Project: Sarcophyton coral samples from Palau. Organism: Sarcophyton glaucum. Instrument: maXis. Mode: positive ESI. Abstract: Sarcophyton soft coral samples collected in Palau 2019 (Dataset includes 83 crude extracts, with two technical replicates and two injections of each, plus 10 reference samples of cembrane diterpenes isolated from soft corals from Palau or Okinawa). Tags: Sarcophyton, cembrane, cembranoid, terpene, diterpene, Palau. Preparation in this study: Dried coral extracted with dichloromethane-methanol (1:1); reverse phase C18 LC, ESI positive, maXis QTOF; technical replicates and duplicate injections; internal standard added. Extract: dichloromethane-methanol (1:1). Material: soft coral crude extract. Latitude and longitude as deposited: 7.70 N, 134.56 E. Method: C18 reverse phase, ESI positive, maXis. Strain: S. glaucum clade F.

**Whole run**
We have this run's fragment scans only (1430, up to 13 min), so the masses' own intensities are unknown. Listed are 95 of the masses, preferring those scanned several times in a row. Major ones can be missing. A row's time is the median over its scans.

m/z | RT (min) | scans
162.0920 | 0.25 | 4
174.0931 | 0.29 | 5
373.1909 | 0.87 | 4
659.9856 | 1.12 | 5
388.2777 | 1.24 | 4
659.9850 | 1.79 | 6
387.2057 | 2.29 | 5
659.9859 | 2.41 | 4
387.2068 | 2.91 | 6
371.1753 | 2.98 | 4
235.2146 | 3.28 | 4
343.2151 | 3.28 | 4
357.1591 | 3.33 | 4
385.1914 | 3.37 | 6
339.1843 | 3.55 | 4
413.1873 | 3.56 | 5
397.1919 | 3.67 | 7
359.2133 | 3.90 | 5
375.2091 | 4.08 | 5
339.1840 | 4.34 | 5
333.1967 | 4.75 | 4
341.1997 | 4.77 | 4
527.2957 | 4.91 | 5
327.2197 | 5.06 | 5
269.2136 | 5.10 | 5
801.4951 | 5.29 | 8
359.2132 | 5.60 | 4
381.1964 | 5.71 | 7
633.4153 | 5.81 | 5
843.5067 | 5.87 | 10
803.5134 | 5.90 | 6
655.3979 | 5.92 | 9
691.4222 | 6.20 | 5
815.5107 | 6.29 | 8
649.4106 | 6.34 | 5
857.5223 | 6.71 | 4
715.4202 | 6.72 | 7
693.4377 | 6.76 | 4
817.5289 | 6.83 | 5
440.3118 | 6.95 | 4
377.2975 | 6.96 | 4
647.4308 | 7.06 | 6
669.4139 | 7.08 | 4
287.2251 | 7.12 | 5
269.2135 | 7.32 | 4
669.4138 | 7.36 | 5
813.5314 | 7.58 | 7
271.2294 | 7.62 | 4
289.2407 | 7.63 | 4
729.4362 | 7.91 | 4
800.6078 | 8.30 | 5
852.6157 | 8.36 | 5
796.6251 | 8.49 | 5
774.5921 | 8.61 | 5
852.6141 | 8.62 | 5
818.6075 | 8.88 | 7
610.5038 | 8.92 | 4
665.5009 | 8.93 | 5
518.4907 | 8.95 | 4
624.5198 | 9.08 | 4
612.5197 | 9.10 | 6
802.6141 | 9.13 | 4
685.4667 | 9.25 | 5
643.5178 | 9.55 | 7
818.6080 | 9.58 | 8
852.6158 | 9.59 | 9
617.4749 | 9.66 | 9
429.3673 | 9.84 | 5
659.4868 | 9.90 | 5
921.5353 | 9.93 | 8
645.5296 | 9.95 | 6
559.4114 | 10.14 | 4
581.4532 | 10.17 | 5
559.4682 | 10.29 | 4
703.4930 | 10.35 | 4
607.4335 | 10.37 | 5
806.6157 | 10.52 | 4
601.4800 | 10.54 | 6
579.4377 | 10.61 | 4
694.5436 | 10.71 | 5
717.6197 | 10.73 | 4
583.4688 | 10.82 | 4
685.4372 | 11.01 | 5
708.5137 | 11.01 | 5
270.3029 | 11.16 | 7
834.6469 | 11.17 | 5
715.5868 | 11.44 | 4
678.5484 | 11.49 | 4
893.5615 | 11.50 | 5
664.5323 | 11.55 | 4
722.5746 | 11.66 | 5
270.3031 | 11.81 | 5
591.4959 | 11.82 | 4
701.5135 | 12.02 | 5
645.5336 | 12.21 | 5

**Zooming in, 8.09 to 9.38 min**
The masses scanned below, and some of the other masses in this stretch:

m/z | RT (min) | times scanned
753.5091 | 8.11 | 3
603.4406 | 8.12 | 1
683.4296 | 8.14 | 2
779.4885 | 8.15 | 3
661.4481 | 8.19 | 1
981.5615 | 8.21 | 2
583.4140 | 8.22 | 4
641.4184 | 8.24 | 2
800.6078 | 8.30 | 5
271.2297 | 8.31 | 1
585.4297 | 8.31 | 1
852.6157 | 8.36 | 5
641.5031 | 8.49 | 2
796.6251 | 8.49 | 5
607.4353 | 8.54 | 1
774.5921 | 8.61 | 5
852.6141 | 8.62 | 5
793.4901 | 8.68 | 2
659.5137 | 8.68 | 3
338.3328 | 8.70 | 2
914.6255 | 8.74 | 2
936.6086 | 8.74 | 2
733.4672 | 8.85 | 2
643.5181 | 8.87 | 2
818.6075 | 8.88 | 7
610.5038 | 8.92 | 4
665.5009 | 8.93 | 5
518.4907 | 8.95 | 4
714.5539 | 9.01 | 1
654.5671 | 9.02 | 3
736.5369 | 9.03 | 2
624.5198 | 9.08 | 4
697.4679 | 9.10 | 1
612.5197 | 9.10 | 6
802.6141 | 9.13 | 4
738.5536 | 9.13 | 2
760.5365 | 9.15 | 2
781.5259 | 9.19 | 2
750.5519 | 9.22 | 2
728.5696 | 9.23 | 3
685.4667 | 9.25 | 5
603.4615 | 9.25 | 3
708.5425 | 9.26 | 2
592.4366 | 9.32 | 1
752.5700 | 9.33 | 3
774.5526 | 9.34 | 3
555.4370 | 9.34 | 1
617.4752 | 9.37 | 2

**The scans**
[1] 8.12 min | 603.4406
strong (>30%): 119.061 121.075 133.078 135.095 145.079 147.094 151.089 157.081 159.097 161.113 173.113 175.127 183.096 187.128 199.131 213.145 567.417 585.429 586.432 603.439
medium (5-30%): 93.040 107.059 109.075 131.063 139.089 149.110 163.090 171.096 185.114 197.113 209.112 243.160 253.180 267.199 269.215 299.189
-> Losses from the precursor: H2O to 585.429, 2 H2O to 567.417. Low-mass fragments fit 121.075 C7H9N2+, 109.075 C6H9N2+.

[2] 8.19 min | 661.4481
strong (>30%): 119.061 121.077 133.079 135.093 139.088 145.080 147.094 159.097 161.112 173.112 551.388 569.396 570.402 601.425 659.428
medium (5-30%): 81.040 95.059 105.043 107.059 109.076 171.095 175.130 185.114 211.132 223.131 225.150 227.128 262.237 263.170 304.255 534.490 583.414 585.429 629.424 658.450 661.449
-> Losses from the precursor: C2H4O2 to 601.425. Low-mass fragments fit 121.077 C7H9N2+, 119.061 C7H7N2+, 109.076 C6H9N2+.

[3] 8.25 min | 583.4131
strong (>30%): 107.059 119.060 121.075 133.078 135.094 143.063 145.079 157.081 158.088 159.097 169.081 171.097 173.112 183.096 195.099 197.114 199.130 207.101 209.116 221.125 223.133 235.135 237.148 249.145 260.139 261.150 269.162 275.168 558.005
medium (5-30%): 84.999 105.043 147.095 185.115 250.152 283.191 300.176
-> Low-mass fragments fit 121.075 C7H9N2+, 119.060 C7H7N2+.

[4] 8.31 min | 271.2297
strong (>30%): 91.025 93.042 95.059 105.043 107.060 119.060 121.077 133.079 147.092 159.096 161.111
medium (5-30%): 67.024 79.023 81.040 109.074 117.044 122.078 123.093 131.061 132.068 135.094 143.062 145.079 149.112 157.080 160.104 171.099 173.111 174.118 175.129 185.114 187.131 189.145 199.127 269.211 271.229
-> No confident match or formula.

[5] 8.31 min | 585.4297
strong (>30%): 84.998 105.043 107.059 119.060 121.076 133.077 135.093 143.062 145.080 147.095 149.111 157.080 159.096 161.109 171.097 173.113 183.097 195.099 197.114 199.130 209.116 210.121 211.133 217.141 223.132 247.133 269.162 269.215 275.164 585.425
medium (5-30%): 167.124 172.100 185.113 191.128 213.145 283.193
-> Low-mass fragments fit 121.076 C7H9N2+, 119.060 C7H7N2+.

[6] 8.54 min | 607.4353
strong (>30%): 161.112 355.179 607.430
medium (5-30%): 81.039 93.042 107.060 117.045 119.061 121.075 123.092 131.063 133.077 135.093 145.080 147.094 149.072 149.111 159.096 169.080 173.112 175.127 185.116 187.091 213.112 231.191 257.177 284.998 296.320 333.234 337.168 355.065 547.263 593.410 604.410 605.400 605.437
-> Low-mass fragments fit 123.092 C7H11N2+, 117.045 C7H5N2+, 107.060 C6H7N2+.

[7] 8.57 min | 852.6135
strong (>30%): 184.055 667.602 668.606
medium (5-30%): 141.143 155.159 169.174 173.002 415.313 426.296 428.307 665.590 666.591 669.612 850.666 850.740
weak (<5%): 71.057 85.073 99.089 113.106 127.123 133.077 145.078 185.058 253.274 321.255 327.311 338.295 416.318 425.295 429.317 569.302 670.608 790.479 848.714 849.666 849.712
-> Tentative composition C48H87NO9P+.

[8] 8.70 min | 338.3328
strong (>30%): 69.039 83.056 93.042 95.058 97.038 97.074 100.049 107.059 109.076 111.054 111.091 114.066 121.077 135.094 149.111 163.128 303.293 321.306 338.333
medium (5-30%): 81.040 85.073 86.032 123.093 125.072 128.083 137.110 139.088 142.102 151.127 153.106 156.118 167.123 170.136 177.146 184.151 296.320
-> Losses from the precursor: NH3 to 321.306, C2H2O to 296.320. Low-mass fragments fit 114.066 C4H8N3O+, 109.076 C6H9N2+.

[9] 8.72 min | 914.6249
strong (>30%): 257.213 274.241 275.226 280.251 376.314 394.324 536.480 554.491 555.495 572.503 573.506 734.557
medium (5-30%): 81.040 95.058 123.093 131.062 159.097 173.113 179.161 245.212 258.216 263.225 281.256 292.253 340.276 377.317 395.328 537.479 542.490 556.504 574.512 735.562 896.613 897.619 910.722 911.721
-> Losses from the precursor: H2O to 896.613.

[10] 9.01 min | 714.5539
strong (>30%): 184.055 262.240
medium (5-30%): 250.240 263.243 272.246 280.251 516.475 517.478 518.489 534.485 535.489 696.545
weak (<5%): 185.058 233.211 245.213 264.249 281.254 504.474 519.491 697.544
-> Tentative composition C40H76NO9+. This scan alone may not settle the call.

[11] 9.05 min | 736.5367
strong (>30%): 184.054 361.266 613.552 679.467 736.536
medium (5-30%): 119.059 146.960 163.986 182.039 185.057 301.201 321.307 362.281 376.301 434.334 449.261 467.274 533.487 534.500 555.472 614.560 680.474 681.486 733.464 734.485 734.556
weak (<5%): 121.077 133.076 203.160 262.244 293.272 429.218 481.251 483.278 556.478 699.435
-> Tentative composition C40H75NNaO9+. Another ion of the same compound would help confirm this.

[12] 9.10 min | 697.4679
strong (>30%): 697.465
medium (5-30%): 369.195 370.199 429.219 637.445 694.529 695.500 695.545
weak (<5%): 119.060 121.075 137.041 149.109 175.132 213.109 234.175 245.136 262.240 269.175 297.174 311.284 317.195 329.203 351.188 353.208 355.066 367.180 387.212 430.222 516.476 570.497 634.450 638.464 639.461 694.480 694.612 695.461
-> Losses from the precursor: C2H4O2 to 637.445. Low-mass fragments fit 119.060 C7H7N2+.

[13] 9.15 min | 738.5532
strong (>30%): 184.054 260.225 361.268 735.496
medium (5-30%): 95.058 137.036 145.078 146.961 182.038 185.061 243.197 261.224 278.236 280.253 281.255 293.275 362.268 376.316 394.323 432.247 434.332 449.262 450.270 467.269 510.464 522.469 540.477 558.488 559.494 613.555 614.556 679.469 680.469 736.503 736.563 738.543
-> Losses from the precursor: C6H12O6 to 558.488.

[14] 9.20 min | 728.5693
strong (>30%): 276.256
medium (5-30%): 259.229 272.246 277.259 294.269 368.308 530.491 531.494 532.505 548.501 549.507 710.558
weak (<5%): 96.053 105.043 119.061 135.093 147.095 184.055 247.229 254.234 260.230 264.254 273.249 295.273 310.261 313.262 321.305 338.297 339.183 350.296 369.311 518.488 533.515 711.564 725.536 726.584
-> Tentative composition C41H78NO9+. This scan alone may not settle the call. Some main peaks are unassigned, so the spectrum may be mixed.

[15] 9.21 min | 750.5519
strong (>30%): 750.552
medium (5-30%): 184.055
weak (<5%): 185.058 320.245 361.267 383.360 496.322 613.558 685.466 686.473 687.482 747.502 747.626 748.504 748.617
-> Tentative composition C41H77NNaO9+. Another ion of the same compound would help confirm this.

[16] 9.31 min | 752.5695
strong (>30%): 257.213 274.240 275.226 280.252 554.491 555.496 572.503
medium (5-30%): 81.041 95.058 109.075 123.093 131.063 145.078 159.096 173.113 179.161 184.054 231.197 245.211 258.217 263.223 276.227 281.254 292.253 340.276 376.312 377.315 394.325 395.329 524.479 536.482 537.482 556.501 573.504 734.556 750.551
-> Tentative composition C43H78NO9+. Another ion of the same compound would help confirm this.

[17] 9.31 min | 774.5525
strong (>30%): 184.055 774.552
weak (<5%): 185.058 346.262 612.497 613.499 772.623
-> Tentative composition C43H77NNaO9+. This scan alone may not settle the call.

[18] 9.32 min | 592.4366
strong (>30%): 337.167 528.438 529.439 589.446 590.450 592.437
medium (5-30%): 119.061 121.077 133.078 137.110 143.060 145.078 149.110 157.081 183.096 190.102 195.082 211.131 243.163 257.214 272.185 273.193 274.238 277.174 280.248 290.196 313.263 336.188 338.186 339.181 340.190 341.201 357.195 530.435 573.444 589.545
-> Low-mass fragments fit 143.060 C9H7N2+, 119.061 C7H7N2+.

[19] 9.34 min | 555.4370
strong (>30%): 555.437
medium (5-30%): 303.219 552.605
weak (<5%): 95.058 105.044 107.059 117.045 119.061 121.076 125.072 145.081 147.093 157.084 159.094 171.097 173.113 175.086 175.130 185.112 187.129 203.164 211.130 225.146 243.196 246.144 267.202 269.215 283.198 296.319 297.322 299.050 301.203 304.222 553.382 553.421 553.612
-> Low-mass fragments fit 121.076 C7H9N2+, 117.045 C7H5N2+.

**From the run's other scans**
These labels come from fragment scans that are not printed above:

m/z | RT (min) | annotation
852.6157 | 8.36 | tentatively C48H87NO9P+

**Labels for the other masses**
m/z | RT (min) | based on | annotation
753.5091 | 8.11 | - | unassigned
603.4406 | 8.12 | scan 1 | unassigned
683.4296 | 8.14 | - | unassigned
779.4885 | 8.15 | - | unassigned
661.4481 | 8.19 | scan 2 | unassigned
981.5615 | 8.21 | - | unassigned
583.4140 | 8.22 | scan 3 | unassigned
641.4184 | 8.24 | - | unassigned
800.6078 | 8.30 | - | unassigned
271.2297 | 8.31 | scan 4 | unassigned
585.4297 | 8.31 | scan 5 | unassigned
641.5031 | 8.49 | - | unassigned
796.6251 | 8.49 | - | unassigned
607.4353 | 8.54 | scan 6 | unassigned
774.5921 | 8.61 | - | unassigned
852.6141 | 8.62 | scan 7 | tentatively C48H87NO9P+
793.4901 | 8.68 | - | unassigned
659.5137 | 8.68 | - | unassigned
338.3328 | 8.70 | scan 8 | unassigned
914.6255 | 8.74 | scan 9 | unassigned
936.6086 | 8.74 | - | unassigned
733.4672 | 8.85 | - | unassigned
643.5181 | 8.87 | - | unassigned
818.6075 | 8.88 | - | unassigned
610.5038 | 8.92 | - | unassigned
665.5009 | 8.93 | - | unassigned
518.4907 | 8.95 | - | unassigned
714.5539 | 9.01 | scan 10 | tentatively C40H76NO9+
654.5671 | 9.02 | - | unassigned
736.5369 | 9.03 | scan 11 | tentatively C40H75NNaO9+
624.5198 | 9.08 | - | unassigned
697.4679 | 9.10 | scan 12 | unassigned
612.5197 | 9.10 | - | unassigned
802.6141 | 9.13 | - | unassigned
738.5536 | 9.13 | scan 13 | unassigned
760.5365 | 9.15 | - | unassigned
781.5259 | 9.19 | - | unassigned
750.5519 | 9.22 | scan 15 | tentatively C41H77NNaO9+
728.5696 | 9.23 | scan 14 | tentatively C41H78NO9+ (the spectrum may be mixed)
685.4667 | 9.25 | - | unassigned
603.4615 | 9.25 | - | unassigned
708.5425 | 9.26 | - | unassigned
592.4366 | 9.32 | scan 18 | unassigned
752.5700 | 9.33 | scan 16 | tentatively C43H78NO9+
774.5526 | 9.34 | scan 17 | tentatively C43H77NNaO9+
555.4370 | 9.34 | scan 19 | unassigned
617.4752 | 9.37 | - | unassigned